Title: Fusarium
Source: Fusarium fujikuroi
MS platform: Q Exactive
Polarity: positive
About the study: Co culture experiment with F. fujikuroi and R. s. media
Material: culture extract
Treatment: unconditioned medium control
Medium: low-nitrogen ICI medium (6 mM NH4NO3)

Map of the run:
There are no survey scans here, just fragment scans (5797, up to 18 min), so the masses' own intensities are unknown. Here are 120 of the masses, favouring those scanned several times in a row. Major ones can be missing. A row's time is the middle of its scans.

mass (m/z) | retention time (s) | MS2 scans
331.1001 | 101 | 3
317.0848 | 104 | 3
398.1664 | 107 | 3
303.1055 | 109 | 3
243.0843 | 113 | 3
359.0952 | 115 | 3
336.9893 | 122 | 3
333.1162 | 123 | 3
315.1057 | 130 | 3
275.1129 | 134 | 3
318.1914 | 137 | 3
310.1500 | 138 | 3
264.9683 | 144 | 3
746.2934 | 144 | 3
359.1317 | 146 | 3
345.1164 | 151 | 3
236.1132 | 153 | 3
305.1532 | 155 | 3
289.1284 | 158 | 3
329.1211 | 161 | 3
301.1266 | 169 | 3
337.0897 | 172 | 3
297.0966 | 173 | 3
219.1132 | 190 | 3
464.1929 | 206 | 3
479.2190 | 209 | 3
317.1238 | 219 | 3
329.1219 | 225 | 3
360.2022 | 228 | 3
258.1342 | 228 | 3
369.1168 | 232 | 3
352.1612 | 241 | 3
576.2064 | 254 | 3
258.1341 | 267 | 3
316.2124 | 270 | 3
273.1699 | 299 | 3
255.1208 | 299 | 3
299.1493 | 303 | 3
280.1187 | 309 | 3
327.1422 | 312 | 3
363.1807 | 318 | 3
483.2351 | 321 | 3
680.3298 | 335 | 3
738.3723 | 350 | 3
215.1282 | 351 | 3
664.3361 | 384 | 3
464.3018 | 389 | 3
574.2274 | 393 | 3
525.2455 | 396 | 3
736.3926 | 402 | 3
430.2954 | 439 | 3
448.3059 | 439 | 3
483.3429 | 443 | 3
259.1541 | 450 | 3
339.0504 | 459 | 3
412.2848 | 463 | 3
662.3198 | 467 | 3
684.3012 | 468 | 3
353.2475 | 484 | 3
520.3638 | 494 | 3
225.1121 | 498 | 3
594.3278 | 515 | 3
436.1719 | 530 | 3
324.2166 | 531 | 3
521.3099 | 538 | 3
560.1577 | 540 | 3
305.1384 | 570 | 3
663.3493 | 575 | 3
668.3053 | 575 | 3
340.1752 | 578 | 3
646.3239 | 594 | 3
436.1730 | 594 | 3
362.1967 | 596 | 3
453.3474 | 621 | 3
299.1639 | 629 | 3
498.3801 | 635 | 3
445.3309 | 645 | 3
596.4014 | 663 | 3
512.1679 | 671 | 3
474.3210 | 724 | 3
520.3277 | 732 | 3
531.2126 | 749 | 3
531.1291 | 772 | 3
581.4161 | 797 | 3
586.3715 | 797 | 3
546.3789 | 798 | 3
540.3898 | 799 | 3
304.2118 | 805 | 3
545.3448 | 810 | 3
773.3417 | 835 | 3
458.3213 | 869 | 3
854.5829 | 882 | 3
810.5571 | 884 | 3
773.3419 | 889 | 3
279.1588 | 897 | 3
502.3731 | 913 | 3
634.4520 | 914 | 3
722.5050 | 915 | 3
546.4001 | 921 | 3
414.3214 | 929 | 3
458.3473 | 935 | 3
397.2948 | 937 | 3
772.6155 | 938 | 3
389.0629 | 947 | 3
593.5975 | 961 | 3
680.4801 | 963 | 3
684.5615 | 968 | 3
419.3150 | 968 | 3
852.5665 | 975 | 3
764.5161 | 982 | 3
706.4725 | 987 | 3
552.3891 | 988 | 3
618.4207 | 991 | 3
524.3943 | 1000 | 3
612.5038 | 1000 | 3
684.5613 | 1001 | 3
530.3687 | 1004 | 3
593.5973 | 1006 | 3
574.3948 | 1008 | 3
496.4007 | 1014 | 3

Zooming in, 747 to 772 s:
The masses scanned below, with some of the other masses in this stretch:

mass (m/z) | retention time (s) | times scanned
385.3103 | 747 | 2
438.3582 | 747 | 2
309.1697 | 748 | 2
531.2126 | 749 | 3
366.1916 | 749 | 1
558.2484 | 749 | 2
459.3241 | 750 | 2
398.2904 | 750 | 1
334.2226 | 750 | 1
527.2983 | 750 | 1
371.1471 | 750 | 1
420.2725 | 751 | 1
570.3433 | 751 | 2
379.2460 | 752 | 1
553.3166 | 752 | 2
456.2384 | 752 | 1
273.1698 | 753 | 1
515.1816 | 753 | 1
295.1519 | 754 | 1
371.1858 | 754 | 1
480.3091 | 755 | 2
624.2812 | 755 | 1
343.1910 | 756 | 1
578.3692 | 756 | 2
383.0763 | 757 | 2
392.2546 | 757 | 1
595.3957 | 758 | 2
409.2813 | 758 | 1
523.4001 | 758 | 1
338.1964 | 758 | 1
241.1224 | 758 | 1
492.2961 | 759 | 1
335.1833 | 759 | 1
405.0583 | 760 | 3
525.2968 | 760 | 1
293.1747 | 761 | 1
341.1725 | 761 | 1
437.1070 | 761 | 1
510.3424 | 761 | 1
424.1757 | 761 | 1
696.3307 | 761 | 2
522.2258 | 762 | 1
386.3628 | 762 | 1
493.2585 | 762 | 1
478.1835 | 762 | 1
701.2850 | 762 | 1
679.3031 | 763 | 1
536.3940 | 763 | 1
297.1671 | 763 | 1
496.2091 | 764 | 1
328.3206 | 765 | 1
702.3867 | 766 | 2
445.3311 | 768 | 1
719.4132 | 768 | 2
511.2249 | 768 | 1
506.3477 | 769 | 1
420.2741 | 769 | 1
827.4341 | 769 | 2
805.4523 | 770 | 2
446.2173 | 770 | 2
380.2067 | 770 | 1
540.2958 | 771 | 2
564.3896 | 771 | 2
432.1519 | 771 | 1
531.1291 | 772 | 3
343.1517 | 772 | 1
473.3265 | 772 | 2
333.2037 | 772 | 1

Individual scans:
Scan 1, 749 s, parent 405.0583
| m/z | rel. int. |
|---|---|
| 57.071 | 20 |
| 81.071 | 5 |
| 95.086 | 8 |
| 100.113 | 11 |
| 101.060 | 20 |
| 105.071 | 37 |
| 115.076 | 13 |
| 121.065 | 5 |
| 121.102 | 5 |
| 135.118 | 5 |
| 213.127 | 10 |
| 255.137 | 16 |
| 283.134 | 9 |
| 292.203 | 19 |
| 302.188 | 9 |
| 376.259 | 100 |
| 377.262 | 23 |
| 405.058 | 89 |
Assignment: Fragments with one fitting formula: 121.065 C8H9O+, 115.076 C6H11O2+, 105.071 C8H9+, 101.060 C5H9O2+, 100.113 C6H14N+, 95.086 C7H11+, 81.071 C6H9+, 57.071 C4H9+.

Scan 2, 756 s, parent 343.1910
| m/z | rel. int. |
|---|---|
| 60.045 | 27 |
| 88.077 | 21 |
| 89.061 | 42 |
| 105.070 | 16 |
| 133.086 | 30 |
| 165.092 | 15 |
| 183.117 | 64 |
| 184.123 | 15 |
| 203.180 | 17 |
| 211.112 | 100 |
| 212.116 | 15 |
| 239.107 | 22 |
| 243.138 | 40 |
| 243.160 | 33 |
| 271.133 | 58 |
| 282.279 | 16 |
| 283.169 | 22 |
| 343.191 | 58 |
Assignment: Composition C21H27O4+; not identified further.
Peak formulas, by exact mass:
105.070: C8H9+
165.092: C10H13O2+
183.117: C14H15+
203.180: C15H23+
211.112: C15H15O+
239.107: C16H15O2+
243.138: C16H19O2+
243.160: C13H23O4+
271.133: C17H19O3+ (loss of C4H8O)
283.169: C19H23O2+ (loss of C2H4O2)
343.191: C21H27O4+ (precursor)

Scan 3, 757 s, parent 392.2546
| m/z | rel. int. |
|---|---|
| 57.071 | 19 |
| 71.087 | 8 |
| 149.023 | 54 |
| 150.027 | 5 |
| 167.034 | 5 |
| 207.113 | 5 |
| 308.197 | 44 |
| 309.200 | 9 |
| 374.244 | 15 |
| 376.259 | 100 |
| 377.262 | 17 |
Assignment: Level 4: C21H34N3O4+.
Peak formulas, by exact mass:
57.071: C4H9+
71.087: C5H11+
149.023: C8H5O3+
167.034: C8H7O4+
207.113: C11H15N2O2+
308.197: C16H26N3O3+ (loss of C5H8O)
374.244: C21H32N3O3+ (loss of H2O)

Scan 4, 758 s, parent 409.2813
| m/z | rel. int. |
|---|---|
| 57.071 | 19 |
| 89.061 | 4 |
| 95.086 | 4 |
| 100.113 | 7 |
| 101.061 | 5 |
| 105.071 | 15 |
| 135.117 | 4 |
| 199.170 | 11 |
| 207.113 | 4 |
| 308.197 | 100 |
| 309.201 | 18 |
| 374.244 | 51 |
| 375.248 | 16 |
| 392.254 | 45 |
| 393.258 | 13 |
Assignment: Best ion formula, uncertain: C21H37N4O4+.
Peak formulas, by exact mass:
95.086: C7H11+
100.113: C6H14N+
101.061: C5H9O2+
105.071: C8H9+
135.117: C10H15+
199.170: C12H23O2+
207.113: C11H15N2O2+
308.197: C16H26N3O3+
374.244: C21H32N3O3+ (loss of H2O + NH3)
392.254: C21H34N3O4+ (loss of NH3)

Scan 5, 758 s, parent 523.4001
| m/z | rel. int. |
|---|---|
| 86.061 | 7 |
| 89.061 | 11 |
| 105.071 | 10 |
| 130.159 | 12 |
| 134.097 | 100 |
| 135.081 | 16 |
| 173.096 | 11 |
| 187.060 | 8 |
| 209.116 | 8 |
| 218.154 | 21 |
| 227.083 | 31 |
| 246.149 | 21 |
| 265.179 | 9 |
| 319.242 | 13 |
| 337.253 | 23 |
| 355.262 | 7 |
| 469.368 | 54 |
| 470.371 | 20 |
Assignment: Fragments with one fitting formula: 134.097 C9H12N+, 130.159 C8H20N+, 105.071 C8H9+, 89.061 C4H9O2+, 86.061 C4H8NO+.

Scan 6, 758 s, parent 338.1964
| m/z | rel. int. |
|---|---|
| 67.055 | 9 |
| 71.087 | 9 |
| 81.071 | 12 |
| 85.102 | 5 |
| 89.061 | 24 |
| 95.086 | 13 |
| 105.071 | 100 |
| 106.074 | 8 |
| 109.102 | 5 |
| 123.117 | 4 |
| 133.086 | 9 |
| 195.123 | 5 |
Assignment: Composition C18H28NO5+; not identified further.
Peak formulas, by exact mass:
67.055: C5H7+
71.087: C5H11+
81.071: C6H9+
85.102: C6H13+
95.086: C7H11+
105.071: C8H9+
109.102: C8H13+
123.117: C9H15+
195.123: C8H19O5+

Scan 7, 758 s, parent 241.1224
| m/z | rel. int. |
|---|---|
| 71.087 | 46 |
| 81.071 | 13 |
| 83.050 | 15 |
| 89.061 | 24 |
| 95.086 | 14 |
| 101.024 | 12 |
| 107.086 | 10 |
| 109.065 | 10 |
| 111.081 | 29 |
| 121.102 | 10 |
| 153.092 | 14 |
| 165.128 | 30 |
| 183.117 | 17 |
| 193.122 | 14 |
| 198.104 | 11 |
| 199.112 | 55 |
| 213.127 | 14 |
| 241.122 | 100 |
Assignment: Best ion formula, uncertain: C16H17O2+.
Peak formulas, by exact mass:
71.087: C5H11+
81.071: C6H9+
83.050: C5H7O+
95.086: C7H11+
107.086: C8H11+
109.065: C7H9O+
111.081: C7H11O+
121.102: C9H13+
153.092: C9H13O2+ (loss of C7H4)
183.117: C14H15+ (loss of C2H2O2)
198.104: C14H14O+•
199.112: C14H15O+ (loss of C2H2O)
213.127: C15H17O+ (loss of CO)
241.122: C16H17O2+ (precursor)

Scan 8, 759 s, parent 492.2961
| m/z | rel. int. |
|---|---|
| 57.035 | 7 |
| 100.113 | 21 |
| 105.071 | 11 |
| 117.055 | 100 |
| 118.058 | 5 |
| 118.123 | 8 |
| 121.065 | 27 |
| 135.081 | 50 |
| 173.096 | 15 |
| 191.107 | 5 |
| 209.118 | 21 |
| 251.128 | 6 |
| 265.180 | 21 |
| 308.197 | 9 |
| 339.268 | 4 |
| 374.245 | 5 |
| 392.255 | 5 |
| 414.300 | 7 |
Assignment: Candidate ion formulas, none certain: C27H42NO7+ 0.66. If C27H42NO7+: assigned product ions: 414.300 C26H40NO3+, 339.268 C24H35O+, 265.180 C16H25O3+, 251.128 C14H19O4+, 209.118 C12H17O3+, 191.107 C12H15O2+, 173.096 C12H13O+, 135.081 C9H11O+, 121.065 C8H9O+, 118.123 C6H16NO+, 117.055 C5H9O3+, 105.071 C8H9+, 100.113 C6H14N+, 57.035 C3H5O+.

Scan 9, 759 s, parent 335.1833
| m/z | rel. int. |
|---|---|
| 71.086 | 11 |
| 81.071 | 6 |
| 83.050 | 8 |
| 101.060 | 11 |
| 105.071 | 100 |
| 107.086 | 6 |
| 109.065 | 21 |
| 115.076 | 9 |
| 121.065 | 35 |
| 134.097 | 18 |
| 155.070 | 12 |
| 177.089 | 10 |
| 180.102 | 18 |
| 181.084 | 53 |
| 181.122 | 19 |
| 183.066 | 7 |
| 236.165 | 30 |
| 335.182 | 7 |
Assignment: Best ion formula, uncertain: C17H28NaO5+. Another ion of the same compound would help confirm this.
Peak formulas, by exact mass:
71.086: C5H11+
81.071: C6H9+
83.050: C5H7O+
101.060: C5H9O2+
105.071: C8H9+
107.086: C8H11+
109.065: C7H9O+
115.076: C6H11O2+
121.065: C8H9O+
155.070: C8H11O3+
177.089: C9H14NaO2+
181.084: C8H14NaO3+
181.122: C11H17O2+
183.066: C9H11O4+
335.182: C17H28NaO5+ (precursor)

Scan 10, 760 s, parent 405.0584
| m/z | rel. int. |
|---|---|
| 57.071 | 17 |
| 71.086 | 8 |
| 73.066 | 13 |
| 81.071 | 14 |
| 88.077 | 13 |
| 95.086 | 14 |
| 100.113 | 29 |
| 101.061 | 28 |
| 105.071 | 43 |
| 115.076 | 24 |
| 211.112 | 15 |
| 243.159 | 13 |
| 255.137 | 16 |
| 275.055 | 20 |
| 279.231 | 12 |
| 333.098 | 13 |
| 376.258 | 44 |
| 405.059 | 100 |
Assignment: Fragments with one fitting formula: 115.076 C6H11O2+, 105.071 C8H9+, 101.061 C5H9O2+, 100.113 C6H14N+, 95.086 C7H11+, 88.077 C4H10NO+, 81.071 C6H9+, 73.066 C4H9O+, 71.086 C5H11+, 57.071 C4H9+.

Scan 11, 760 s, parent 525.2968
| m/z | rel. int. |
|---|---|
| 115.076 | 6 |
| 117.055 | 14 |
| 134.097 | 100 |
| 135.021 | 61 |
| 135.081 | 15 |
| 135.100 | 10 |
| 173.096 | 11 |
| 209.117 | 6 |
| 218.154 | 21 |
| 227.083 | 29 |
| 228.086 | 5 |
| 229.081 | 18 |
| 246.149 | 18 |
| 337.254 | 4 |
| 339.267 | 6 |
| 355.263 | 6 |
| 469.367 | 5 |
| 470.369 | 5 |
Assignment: Fragments with one fitting formula: 134.097 C9H12N+, 117.055 C5H9O3+.

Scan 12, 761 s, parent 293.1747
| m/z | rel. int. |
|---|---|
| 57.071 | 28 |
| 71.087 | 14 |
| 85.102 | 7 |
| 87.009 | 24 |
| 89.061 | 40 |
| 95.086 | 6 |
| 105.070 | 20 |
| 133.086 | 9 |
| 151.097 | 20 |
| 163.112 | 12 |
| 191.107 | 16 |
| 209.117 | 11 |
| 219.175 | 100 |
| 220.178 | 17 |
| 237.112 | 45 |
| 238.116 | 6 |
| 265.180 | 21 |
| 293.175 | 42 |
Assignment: Likely formula C17H24O4 ([M+H]+, ion C17H25O4+).
Peak formulas, by exact mass:
57.071: C4H9+
71.087: C5H11+
85.102: C6H13+
87.009: C3H3O3+
95.086: C7H11+
105.070: C8H9+
151.097: C6H15O4+
163.112: C11H15O+
191.107: C12H15O2+
209.117: C12H17O3+ (loss of C5H8O)
219.175: C15H23O+ (loss of C2H2O3)
237.112: C13H17O4+ (loss of C4H8)
265.180: C16H25O3+ (loss of CO)
293.175: C17H25O4+ (precursor)

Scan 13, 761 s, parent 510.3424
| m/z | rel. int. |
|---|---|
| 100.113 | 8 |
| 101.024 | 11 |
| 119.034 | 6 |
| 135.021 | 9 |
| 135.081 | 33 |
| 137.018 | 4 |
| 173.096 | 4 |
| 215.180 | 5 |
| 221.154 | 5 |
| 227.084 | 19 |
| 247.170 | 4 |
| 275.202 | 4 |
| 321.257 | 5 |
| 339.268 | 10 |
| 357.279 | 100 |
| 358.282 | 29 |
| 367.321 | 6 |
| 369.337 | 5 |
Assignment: Likely CC(CCC(=O)O)C1CCC2C3C(O)CC4CC(OC(=O)CCC(=O)O)CCC4(C)C3CCC12C or a close isomer (C28H44O7, [M+NH4]+). Class: Steroids and steroid derivatives.
Peak formulas, by exact mass:
101.024: C4H5O3+
119.034: C4H7O4+
135.081: C9H11O+
173.096: C12H13O+
215.180: C16H23+
221.154: C14H21O2+
247.170: C16H23O2+
275.202: C18H27O2+
357.279: C24H37O2+
367.321: C23H43O3+
369.337: C23H45O3+
Chance of each structure for C28H44O7 [M+NH4]+:
0.25 CC(CCC(=O)O)C1CCC2C3C(O)CC4CC(OC(=O)CCC(=O)O)CCC4(C)C3CCC12C
0.08 CC(CCC(=O)O)C1CCC2C3CCC4CC(OC(=O)CCC(=O)O)CCC4(C)C3CC(O)C12C
0.67 something else

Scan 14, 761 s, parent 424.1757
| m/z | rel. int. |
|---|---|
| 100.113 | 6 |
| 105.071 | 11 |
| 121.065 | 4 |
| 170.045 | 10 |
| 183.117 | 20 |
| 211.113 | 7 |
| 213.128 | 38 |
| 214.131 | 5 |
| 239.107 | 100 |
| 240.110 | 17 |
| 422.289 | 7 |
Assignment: Best ion formula, uncertain: C24H26NO6+.
Peak formulas, by exact mass:
100.113: C6H14N+
105.071: C8H9+
121.065: C8H9O+
170.045: C7H8NO4+
183.117: C14H15+
211.113: C15H15O+
213.128: C15H17O+
239.107: C16H15O2+

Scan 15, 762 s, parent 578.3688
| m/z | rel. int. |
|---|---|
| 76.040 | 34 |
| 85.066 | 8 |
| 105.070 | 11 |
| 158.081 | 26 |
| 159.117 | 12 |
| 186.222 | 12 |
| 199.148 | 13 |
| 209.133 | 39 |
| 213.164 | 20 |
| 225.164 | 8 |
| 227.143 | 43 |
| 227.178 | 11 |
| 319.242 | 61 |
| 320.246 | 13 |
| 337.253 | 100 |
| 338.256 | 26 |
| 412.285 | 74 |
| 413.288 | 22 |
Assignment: Likely formula C32H51NO8 ([M+H]+, ion C32H52NO8+).
Peak formulas, by exact mass:
76.040: C2H6NO2+
85.066: C5H9O+
105.070: C8H9+
158.081: C7H12NO3+
159.117: C12H15+
186.222: C12H28N+
199.148: C15H19+
209.133: C16H17+
213.164: C16H21+
225.164: C17H21+
227.143: C16H19O+
337.253: C24H33O+
412.285: C26H38NO3+

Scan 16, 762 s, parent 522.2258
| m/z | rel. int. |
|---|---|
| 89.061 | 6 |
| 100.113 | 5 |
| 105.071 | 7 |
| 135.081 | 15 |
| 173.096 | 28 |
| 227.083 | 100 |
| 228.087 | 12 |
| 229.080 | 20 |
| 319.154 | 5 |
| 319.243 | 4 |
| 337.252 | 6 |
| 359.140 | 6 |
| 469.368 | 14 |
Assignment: Candidate ion formulas, none certain: C26H37NO8P+ 0.12. Fragments with one fitting formula: 105.071 C8H9+, 89.061 C4H9O2+.

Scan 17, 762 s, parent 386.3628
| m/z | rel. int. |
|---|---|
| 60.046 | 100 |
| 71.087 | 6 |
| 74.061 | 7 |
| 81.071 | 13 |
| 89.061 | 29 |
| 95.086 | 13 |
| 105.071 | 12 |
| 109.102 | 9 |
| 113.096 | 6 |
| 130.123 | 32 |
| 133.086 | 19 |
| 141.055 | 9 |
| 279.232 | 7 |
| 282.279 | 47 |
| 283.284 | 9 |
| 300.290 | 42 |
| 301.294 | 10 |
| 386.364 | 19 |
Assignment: Probably Cer 23:0;O2, C23H47NO3, as [M+H]+.
Peak formulas, by exact mass:
60.046: C2H6NO+
71.087: C5H11+
74.061: C3H8NO+
81.071: C6H9+
95.086: C7H11+
105.071: C8H9+
109.102: C8H13+
113.096: C7H13O+
130.123: C7H16NO+
282.279: C18H36NO+
300.290: C18H38NO2+ (loss of C5H10O)
386.364: C23H48NO3+ (precursor)

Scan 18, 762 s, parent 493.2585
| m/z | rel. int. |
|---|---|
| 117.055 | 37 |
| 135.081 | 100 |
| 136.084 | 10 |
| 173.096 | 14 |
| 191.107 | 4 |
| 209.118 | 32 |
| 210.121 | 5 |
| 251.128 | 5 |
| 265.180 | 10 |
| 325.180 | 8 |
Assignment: Likely formula C30H36O6 ([M+H]+, ion C30H37O6+). Class: Benzene and substituted derivatives.
Peak formulas, by exact mass:
117.055: C5H9O3+
135.081: C9H11O+
173.096: C12H13O+
191.107: C12H15O2+
209.118: C12H17O3+
251.128: C14H19O4+
265.180: C16H25O3+
325.180: C21H25O3+
Chance of each structure for C30H36O6 [M+H]+:
0.18 C=C(C)c1ccc(OCC(O)COc2ccc(C(C)(C)c3ccc(OCC(O)CO)cc3)cc2)cc1 (in silico)
0.82 something else

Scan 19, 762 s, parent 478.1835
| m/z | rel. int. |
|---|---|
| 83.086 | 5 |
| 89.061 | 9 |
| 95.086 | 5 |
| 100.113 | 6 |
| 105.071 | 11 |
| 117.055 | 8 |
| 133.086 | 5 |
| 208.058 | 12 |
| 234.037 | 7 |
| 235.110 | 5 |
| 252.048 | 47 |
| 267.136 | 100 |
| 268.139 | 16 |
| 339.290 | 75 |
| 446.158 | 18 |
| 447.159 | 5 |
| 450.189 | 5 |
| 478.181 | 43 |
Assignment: Mass differences fit CH4O to 446.158. Fragments with one fitting formula: 117.055 C5H9O3+, 105.071 C8H9+, 100.113 C6H14N+, 95.086 C7H11+, 89.061 C4H9O2+.

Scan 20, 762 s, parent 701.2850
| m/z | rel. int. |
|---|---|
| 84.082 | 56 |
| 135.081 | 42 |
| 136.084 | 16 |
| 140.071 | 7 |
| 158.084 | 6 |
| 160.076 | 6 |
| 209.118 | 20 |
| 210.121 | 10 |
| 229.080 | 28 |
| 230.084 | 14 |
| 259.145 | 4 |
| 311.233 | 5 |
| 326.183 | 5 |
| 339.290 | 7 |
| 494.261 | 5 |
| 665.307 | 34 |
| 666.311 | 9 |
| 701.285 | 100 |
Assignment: Fragments with one fitting formula: 84.082 C5H10N+.

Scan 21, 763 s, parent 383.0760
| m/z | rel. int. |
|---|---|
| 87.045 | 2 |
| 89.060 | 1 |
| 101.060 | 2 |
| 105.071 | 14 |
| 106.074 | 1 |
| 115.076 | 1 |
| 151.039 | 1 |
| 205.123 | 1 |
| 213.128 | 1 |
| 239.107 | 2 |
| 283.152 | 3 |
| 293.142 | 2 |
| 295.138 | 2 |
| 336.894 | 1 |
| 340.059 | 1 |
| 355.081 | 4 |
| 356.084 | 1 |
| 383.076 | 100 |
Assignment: Mass differences fit CO to 355.081. Fragments with one fitting formula: 115.076 C6H11O2+, 105.071 C8H9+, 101.060 C5H9O2+, 89.060 C4H9O2+, 87.045 C4H7O2+.

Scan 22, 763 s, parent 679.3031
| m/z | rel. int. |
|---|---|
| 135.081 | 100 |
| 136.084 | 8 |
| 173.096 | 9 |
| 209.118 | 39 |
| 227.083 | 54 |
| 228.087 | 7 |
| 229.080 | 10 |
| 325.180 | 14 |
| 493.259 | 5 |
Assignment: Likely formula C39H47ClO8 ([M+H]+, ion C39H48ClO8+). Class: Benzene and substituted derivatives.
Peak formulas, by exact mass:
135.081: C9H11O+
173.096: C12H13O+
209.118: C12H17O3+
227.083: C12H16ClO2+
Chance of each structure for C39H47ClO8 [M+H]+:
0.22 CC(C)(c1ccc(OCC(O)CO)cc1)c1ccc(OCC(O)COc2ccc(C(C)(C)c3ccc(OCC(O)CCl)cc3)cc2)cc1 (in silico)
0.78 something else

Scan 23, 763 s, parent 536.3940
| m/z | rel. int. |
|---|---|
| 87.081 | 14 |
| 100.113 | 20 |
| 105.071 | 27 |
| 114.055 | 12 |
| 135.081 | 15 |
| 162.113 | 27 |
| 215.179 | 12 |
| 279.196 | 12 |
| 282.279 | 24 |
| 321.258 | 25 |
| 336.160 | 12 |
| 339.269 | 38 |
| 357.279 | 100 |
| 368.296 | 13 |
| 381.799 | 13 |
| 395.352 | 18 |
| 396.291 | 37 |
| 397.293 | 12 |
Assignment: Likely formula C31H53NO6 ([M+H]+, ion C31H54NO6+). Class: Steroids and steroid derivatives.
Peak formulas, by exact mass:
87.081: C5H11O+
100.113: C6H14N+
105.071: C8H9+
114.055: C5H8NO2+
135.081: C9H11O+
162.113: C7H16NO3+
215.179: C16H23+
279.196: C17H27O3+
282.279: C18H36NO+
357.279: C24H37O2+
395.352: C25H47O3+
396.291: C23H40O5+•

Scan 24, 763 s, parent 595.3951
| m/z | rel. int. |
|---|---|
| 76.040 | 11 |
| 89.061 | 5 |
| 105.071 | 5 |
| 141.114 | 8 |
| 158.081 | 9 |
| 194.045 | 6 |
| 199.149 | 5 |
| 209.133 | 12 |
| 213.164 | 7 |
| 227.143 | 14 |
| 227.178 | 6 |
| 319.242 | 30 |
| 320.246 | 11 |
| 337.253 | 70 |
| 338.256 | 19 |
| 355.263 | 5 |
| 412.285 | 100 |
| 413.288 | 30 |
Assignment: Appears at about the same time as scan 15, and the two masses fit one molecule, C32H51NO8, as [M+H]+ there and [M+NH4]+ here. So this ion is probably C32H55N2O8+.
Peak formulas, by exact mass:
76.040: C2H6NO2+
105.071: C8H9+
158.081: C7H12NO3+
194.045: C9H8NO4+
199.149: C15H19+
209.133: C16H17+
213.164: C16H21+
227.143: C16H19O+
319.242: C24H31+
355.263: C24H35O2+
412.285: C23H40O6+•

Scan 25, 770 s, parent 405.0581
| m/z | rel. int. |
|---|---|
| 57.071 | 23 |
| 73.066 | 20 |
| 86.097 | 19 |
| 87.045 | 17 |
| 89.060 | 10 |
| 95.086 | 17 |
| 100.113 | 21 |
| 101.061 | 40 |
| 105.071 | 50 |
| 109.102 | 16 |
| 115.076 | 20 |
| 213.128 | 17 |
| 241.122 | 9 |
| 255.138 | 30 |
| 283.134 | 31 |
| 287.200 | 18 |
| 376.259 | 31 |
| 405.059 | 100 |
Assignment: Fragments with one fitting formula: 109.102 C8H13+, 105.071 C8H9+, 101.061 C5H9O2+, 100.113 C6H14N+, 95.086 C7H11+, 89.060 C4H9O2+, 87.045 C4H7O2+, 86.097 C5H12N+, 73.066 C4H9O+, 57.071 C4H9+.

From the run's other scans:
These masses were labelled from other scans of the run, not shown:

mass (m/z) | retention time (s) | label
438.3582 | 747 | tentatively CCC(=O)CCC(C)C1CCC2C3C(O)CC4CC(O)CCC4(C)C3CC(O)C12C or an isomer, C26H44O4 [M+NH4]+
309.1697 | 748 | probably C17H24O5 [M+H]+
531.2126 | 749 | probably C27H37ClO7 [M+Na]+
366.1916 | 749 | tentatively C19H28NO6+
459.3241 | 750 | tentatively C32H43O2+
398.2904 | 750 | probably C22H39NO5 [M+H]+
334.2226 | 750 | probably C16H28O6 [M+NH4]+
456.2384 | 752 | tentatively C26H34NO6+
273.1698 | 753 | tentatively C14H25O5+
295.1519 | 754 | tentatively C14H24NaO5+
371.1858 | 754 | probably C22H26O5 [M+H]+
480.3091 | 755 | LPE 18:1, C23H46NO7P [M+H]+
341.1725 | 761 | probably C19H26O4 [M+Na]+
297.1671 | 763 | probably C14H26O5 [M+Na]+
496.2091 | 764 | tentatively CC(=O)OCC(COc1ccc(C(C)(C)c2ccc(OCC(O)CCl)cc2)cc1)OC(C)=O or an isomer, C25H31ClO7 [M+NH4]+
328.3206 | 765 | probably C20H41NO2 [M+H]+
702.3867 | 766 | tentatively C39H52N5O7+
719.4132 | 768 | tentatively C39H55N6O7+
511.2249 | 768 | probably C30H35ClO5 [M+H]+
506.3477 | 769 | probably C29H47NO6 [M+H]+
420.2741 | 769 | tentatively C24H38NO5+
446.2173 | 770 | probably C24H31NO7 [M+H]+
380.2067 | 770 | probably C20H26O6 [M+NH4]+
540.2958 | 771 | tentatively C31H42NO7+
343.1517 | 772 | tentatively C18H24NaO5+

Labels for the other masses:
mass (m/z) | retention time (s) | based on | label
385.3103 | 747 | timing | probably [M+H-2H2O]+ of the molecule that gives 438.3582 (C26H44O4)
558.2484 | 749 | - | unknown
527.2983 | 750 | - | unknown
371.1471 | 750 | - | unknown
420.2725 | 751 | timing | probably [M+Na]+ of the molecule that gives 398.2904 (C22H39NO5)
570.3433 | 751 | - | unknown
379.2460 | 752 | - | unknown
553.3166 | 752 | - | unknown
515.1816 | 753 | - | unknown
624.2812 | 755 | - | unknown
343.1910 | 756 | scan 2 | C21H27O4+
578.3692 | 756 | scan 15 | probably C32H51NO8 [M+H]+
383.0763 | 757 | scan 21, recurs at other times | unknown (perhaps background, or a peak's tail)
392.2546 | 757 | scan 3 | C21H34N3O4+
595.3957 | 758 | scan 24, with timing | probably [M+NH4]+ of the molecule that gives 578.3692 (C32H51NO8)
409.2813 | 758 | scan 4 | tentatively C21H37N4O4+
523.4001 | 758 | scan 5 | unknown
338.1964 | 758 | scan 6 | C18H28NO5+
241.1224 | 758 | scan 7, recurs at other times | tentatively C16H17O2+ (perhaps background, or a peak's tail)
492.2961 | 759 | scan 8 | unknown
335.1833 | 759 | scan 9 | tentatively C17H28NaO5+
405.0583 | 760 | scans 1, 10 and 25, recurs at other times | unknown (perhaps background, or a peak's tail)
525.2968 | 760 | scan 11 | unknown
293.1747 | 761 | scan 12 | probably C17H24O4 [M+H]+
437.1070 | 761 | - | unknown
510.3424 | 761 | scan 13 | likely CC(CCC(=O)O)C1CCC2C3C(O)CC4CC(OC(=O)CCC(=O)O)CCC4(C)C3CCC12C or an isomer, C28H44O7 [M+NH4]+
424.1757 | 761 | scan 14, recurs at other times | tentatively C24H26NO6+ (perhaps background, or a peak's tail)
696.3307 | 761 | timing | probably [M+NH4]+ of the molecule that gives 679.3031 (C39H47ClO8)
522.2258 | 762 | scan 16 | unknown
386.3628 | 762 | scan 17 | likely Cer 23:0;O2, C23H47NO3 [M+H]+
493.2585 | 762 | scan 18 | probably C30H36O6 [M+H]+
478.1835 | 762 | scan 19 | unknown
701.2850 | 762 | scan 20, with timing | probably [M+Na]+ of the molecule that gives 679.3031 (C39H47ClO8)
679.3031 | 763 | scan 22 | probably C39H47ClO8 [M+H]+
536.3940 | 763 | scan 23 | probably C31H53NO6 [M+H]+
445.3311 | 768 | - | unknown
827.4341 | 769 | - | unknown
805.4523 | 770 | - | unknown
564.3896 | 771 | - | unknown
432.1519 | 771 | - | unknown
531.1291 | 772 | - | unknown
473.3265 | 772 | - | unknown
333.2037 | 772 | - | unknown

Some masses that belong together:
- At 747 s, 2 masses probably come from one molecule, tentatively CCC(=O)CCC(C)C1CCC2C3C(O)CC4CC(O)CCC4(C)C3CC(O)C12C or an isomer (C26H44O4): 438.3582 [M+NH4]+ and 385.3103 [M+H-2H2O]+.
- At 750 s, 2 masses probably come from one molecule, C22H39NO5: 398.2904 [M+H]+ and 420.2725 [M+Na]+.
- At 756 s, 2 masses probably come from one molecule, C32H51NO8: 578.3692 [M+H]+ and 595.3957 [M+NH4]+.
- At 763 s, 3 masses probably come from one molecule, C39H47ClO8: 679.3031 [M+H]+, 701.2850 [M+Na]+ and 696.3307 [M+NH4]+.